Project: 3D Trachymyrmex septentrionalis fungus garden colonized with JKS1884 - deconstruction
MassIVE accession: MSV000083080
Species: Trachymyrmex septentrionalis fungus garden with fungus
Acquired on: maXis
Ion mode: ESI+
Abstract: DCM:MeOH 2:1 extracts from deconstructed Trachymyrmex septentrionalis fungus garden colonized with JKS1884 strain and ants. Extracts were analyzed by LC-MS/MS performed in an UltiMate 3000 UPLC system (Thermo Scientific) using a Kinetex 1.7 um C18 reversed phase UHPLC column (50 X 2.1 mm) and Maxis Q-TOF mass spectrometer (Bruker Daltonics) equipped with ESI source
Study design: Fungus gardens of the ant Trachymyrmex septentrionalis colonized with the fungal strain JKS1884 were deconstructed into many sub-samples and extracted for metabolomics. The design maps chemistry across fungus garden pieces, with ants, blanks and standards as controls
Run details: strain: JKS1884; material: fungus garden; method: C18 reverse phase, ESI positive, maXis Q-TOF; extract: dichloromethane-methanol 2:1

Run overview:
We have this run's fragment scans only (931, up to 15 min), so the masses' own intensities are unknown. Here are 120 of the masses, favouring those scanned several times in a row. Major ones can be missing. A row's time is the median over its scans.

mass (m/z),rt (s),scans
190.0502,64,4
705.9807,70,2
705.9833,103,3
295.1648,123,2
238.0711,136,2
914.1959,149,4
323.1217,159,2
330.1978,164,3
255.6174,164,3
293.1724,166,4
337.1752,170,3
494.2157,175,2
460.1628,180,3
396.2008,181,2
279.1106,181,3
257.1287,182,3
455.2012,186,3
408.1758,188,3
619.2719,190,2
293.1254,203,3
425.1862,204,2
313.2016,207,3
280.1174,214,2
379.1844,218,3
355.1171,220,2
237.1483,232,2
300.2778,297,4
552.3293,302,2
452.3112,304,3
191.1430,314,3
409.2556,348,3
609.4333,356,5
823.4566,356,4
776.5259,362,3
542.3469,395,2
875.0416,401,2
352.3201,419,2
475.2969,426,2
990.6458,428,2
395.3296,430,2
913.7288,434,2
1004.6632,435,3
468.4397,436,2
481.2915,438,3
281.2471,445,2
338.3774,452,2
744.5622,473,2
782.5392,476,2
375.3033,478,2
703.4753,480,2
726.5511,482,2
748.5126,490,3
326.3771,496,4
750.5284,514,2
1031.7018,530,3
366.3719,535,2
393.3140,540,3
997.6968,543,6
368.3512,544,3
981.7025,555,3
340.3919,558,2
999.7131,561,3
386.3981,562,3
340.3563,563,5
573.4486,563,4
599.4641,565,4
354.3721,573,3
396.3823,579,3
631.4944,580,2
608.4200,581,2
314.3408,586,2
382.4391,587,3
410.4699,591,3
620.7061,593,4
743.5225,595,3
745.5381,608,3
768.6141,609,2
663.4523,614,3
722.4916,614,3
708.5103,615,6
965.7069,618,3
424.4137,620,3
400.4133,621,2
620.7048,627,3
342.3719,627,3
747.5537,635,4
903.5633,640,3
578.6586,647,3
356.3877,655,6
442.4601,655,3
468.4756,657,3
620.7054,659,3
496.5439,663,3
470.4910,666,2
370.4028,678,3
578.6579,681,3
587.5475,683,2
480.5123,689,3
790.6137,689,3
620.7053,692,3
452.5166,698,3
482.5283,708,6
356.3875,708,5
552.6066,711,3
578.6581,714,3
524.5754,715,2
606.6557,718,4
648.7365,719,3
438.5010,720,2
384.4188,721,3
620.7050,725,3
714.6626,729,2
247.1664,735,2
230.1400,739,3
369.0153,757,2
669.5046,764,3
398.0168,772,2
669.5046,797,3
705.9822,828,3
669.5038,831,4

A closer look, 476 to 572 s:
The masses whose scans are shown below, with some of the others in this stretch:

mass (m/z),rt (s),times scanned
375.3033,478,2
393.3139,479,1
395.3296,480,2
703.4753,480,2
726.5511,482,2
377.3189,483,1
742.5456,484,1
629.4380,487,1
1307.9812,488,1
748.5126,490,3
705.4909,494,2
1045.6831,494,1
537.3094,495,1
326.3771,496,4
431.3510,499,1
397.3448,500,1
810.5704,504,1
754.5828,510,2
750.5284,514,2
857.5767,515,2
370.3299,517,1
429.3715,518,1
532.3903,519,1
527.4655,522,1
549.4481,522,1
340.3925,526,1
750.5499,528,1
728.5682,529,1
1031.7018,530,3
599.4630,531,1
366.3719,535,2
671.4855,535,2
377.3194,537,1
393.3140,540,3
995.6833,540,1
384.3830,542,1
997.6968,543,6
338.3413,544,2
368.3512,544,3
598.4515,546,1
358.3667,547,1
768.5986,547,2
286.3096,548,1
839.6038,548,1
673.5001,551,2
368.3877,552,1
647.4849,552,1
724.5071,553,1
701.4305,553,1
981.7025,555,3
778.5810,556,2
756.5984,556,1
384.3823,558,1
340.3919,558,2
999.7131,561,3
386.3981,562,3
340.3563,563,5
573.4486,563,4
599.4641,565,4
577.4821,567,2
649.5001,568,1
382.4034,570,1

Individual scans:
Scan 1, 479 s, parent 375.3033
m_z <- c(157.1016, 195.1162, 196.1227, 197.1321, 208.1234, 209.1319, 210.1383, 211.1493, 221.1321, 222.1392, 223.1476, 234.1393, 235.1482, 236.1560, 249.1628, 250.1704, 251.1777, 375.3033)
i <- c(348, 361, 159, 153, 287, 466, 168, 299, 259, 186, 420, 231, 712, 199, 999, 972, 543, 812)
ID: Best ion formula, uncertain: C28H39+. A better scan would help confirm this.
Assigned peaks:
- 375.3033 = precursor
- 236.1560 = C18H20+•
- 235.1482 = C18H19+ (C10H20 lost)
- 223.1476 = C17H19+ (C11H20 lost)
- 221.1321 = C17H17+ (C11H22 lost)
- 211.1493 = C16H19+ (C12H20 lost)
- 209.1319 = C16H17+ (C12H22 lost)
- 197.1321 = C15H17+ (C13H22 lost)
- 195.1162 = C15H15+ (C13H24 lost)
- 157.1016 = C12H13+

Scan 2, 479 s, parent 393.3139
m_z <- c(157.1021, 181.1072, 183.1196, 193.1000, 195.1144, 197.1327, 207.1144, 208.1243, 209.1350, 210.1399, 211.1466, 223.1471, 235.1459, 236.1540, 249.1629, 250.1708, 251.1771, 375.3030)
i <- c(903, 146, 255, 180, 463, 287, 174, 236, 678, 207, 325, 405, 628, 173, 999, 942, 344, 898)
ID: Best ion formula, uncertain: C28H41O+. Another ion of the same compound would help confirm this.

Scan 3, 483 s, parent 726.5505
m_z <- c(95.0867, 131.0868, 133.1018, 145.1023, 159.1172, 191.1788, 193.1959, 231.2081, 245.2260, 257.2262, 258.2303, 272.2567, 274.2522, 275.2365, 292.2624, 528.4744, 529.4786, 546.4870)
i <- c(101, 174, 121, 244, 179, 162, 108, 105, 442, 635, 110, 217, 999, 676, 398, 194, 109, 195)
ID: Ion C41H76NO9+, likely [M+H]+ of C41H75NO9; structure open.
Assigned peaks:
- 529.4786 = C39H61+
- 275.2365 = C19H31O+
- 274.2522 = C19H32N+
- 257.2262 = C19H29+
- 245.2260 = C18H29+
- 193.1959 = C14H25+
- 191.1788 = C14H23+
- 159.1172 = C12H15+
- 145.1023 = C11H13+
- 133.1018 = C10H13+
- 131.0868 = C10H11+
- 95.0867 = C7H11+

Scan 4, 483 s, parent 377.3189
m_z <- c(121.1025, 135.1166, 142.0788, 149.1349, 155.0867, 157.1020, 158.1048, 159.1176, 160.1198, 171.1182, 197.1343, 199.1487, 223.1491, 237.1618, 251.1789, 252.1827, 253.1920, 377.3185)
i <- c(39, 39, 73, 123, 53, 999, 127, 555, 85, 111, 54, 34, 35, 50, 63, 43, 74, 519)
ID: Candidate ion formulas, none certain: C28H41+ 0.65. If C28H41+: assigned ions: 251.1789 C19H23+, 159.1176 C12H15+, 157.1020 C12H13+, 155.0867 C12H11+. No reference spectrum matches.

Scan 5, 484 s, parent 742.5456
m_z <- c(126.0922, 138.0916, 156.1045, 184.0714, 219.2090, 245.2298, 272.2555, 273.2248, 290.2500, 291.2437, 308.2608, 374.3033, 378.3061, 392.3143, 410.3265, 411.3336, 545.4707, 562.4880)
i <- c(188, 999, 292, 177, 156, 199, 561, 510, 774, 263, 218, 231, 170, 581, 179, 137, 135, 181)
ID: A weak lead: HexCer 35:3;O4, C41H75NO10, [M+H]+.

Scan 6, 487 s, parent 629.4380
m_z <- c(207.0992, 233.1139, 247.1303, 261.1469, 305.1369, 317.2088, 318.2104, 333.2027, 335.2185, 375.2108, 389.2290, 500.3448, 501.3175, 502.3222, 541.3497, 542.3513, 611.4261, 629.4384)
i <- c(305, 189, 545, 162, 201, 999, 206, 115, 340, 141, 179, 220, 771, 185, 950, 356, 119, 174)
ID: No formula scored well. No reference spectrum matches.

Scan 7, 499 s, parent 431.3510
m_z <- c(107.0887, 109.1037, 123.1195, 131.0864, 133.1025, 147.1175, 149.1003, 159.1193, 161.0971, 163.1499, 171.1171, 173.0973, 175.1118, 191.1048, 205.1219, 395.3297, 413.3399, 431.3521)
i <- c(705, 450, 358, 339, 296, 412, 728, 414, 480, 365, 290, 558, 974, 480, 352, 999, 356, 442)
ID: Losses from the precursor: 2 H2O to 395.3297. Fragments with one fitting formula: 171.1171 C13H15+, 147.1175 C11H15+, 131.0864 C10H11+. No formula scored well. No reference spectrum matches.

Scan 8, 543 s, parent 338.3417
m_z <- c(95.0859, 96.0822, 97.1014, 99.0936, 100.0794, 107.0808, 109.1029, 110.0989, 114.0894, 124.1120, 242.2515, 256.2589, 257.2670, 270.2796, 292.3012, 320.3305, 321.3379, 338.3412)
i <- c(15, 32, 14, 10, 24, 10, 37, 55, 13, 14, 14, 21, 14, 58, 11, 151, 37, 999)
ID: Composition C22H44NO+; not identified further. A better scan would help confirm this.
Assigned peaks:
- 338.3412 = precursor
- 320.3305 = C22H42N+ (H2O lost)
- 292.3012 = C20H38N+ (C2H6O lost)
- 270.2796 = C17H36NO+ (C5H8 lost)
- 124.1120 = C8H14N+
- 97.1014 = C7H13+
- 95.0859 = C7H11+

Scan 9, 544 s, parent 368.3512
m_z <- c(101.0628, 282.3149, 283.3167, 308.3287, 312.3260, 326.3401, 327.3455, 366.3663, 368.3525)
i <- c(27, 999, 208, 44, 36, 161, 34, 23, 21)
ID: Best ion formula, uncertain: C23H46NO2+. A better scan would help confirm this.
Assigned peaks:
- 368.3525 = precursor
- 282.3149 = C19H40N+ (C4H6O2 lost)

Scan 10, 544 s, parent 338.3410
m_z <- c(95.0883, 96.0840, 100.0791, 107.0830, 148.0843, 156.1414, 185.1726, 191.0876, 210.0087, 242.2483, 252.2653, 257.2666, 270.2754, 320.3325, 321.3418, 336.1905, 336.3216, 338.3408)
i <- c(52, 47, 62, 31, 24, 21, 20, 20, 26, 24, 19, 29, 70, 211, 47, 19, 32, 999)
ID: Best ion formula, uncertain: C22H44NO+.

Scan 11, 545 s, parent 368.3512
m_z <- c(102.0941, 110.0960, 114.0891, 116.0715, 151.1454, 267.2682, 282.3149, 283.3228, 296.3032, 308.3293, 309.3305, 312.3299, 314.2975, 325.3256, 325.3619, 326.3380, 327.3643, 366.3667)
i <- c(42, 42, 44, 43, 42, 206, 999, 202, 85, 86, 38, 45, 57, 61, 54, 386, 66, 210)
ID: Best ion formula, uncertain: C23H46NO2+. A better scan would help confirm this.
Assigned peaks:
- 282.3149 = C19H40N+ (C4H6O2 lost)
- 267.2682 = C18H35O+ (C5H11NO lost)
- 116.0715 = C5H10NO2+
- 110.0960 = C7H12N+

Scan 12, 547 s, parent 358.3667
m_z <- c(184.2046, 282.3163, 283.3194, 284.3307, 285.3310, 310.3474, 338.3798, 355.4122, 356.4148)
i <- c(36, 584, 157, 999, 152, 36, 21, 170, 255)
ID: Candidate ion formulas, none certain: C22H48NO2+ 0.54. The first would be C22H47NO2 as [M+H]+. If C22H48NO2+: fragments: 284.3307 C19H42N+, 282.3163 C19H40N+. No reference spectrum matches.

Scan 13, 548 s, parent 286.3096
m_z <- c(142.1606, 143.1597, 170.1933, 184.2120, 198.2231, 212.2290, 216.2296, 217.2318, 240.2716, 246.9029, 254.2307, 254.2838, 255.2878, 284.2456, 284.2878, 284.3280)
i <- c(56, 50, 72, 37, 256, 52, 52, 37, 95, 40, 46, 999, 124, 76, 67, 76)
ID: Best ion formula, uncertain: C18H40NO+. A better scan would help confirm this.
Assigned peaks:
- 254.2838 = C17H36N+ (CH4O lost)
- 198.2231 = C13H28N+ (C5H12O lost)

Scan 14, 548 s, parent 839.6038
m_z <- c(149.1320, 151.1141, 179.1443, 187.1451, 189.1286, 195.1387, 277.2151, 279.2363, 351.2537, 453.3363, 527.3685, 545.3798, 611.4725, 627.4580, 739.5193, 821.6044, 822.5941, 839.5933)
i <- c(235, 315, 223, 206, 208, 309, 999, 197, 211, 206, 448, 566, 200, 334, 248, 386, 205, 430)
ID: Fragments with one fitting formula: 149.1320 C11H17+. No formula scored well. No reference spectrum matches.

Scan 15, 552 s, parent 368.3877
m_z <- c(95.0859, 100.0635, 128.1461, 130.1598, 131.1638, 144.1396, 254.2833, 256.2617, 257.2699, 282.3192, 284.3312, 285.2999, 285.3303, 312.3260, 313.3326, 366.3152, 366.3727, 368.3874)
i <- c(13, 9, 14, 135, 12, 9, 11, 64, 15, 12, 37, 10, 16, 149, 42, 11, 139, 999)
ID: Composition C24H50NO+; not identified further. A better scan would help confirm this.
Assigned peaks:
- 368.3874 = precursor
- 312.3260 = C20H42NO+ (C4H8 lost)
- 284.3312 = C19H42N+ (C5H8O lost)
- 130.1598 = C8H20N+
- 95.0859 = C7H11+

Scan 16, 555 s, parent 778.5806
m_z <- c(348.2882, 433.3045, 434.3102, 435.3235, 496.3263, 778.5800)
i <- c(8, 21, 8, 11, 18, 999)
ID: A weak lead: HexCer 37:2;O3, C43H81NO9, [M+Na]+. A better scan would help confirm this.
Assigned peaks:
- 778.5800 = precursor
- 348.2882 = C20H39NNaO2+

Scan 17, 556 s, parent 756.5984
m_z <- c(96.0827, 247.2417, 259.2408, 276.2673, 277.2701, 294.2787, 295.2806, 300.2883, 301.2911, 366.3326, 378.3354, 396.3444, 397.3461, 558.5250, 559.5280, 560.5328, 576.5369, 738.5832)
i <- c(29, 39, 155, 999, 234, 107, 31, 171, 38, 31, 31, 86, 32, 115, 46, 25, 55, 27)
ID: Appears at about the same time as scan 16, and the two masses fit one molecule, C43H81NO9, as [M+Na]+ there and [M+H]+ here. That would make the ion C43H82NO9+.

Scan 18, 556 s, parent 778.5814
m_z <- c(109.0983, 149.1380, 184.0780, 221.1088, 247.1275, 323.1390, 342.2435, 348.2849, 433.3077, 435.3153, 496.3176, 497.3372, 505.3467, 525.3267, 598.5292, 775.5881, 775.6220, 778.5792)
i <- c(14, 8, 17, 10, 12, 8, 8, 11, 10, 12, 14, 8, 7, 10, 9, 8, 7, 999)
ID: Best ion formula, uncertain: C43H81NNaO9+. A better scan would help confirm this.

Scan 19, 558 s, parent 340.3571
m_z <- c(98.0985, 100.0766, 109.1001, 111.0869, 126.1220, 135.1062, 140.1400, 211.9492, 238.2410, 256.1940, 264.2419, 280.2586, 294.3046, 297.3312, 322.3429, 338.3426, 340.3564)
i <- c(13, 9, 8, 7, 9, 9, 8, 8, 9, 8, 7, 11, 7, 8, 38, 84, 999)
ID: Best ion formula, uncertain: C22H46NO+.

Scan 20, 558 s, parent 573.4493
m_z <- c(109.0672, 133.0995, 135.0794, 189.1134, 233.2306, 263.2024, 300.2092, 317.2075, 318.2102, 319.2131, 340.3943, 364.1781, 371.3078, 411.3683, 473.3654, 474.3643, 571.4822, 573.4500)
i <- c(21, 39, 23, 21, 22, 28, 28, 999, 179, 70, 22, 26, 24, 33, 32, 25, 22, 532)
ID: Best ion formula, uncertain: C36H61O5+. A better scan would help confirm this. Much of the strong signal is not assigned to this ion.

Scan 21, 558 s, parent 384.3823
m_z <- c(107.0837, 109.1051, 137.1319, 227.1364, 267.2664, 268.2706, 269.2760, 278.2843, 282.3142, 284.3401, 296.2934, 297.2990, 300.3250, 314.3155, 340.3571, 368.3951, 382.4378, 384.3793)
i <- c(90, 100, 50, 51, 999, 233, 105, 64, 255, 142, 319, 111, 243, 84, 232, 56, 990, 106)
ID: Best ion formula, uncertain: C24H50NO2+. A better scan would help confirm this.

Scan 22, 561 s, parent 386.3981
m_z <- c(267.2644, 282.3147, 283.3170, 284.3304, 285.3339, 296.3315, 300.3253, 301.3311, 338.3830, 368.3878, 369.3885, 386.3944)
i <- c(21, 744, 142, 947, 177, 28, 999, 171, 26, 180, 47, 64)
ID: Ion C24H52NO2+, likely [M+H]+ of C24H51NO2; structure open.
Assigned peaks:
- 368.3878 = C24H50NO+ (H2O lost)
- 300.3253 = C19H42NO+ (C5H10O lost)
- 284.3304 = C19H42N+ (C5H10O2 lost)
- 282.3147 = C19H40N+ (C5H12O2 lost)

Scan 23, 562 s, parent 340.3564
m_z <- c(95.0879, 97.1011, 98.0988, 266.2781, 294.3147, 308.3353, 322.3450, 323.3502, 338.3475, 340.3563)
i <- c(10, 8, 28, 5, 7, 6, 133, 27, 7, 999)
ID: Composition C22H46NO+; not identified further. A better scan would help confirm this.

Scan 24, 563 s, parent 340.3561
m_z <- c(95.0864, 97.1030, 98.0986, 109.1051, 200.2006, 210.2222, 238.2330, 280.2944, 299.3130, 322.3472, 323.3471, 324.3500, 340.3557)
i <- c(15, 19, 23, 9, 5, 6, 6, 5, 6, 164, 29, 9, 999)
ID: Losses from the precursor: H2O to 322.3472. Candidate ion formulas, none certain: C22H46NO+ 0.92. The first would be C22H45NO as [M+H]+. If C22H46NO+: fragments: 322.3472 C22H44N+, 95.0864 C7H11+. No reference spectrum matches.

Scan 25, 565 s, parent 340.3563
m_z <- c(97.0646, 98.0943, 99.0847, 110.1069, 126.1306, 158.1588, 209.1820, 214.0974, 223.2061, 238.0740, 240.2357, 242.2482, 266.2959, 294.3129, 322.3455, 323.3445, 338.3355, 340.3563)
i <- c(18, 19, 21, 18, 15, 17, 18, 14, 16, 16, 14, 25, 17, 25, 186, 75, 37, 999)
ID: Composition C22H46NO+; not identified further. A better scan would help confirm this.

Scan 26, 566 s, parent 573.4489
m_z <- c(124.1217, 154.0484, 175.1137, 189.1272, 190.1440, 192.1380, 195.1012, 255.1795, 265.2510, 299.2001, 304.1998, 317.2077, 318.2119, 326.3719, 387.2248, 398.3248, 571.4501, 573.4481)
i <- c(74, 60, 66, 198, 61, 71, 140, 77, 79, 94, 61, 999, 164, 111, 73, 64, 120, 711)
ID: No formula scored well. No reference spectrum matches.

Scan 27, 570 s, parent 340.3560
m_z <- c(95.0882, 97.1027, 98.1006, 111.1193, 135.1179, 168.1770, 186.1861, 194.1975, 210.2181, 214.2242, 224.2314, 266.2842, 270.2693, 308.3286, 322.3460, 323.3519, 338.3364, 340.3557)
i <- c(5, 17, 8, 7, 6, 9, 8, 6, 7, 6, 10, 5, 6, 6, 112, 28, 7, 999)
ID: Losses from the precursor: H2O to 322.3460. Candidate ion formulas, none certain: C22H46NO+ 0.90. The first would be C22H45NO as [M+H]+. If C22H46NO+: peaks explained: 322.3460 C22H44N+, 266.2842 C18H36N+, 186.1861 C11H24NO+, 135.1179 C10H15+. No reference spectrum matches.

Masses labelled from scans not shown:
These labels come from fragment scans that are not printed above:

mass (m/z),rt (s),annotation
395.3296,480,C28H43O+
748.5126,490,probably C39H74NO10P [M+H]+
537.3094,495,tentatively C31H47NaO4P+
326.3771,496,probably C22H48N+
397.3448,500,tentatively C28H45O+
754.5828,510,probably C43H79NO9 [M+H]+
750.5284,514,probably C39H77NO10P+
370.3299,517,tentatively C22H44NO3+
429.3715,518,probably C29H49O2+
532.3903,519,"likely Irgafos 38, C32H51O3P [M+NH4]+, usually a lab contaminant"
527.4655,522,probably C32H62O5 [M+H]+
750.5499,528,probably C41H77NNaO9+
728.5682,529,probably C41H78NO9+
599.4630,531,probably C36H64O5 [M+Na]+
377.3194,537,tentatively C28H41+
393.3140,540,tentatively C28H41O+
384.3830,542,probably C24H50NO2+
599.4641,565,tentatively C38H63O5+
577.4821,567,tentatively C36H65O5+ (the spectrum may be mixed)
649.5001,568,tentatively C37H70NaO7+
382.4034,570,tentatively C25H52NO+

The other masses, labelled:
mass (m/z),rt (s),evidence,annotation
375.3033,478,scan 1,tentatively C28H39+
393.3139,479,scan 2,tentatively C28H41O+
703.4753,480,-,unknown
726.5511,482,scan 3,probably C41H75NO9 [M+H]+
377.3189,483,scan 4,unknown
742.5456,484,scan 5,"tentatively HexCer 35:3;O4, C41H75NO10 [M+H]+"
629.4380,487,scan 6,unknown
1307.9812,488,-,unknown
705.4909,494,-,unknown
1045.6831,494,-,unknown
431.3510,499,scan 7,unknown
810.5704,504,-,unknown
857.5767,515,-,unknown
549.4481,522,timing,probably [M+Na]+ of the molecule that gives 527.4655 (C32H62O5)
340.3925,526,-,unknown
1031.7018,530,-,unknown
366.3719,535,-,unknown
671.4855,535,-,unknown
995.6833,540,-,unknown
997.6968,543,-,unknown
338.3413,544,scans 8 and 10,probably C22H44NO+
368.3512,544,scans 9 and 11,tentatively C23H46NO2+
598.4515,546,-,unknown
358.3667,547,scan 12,unknown
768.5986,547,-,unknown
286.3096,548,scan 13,tentatively C18H40NO+
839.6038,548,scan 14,unknown
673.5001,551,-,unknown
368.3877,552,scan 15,probably C24H50NO+
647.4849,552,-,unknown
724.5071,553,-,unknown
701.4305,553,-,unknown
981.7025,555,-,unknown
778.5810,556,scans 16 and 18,"tentatively HexCer 37:2;O3, C43H81NO9 [M+Na]+"
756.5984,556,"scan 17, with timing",probably [M+H]+ of the molecule that gives 778.5810 (tentatively HexCer 37:2;O3)
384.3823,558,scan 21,tentatively C24H50NO2+
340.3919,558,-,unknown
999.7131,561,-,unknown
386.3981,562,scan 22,probably C24H51NO2 [M+H]+
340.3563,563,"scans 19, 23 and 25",tentatively C22H46NO+
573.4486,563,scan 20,tentatively C36H61O5+ (the spectrum may be mixed)

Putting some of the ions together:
- At 522 s, 2 masses probably come from one molecule, C32H62O5: 527.4655 [M+H]+ and 549.4481 [M+Na]+.
- At 556 s, 2 masses probably come from one molecule, tentatively HexCer 37:2;O3 (C43H81NO9): 778.5810 [M+Na]+ and 756.5984 [M+H]+.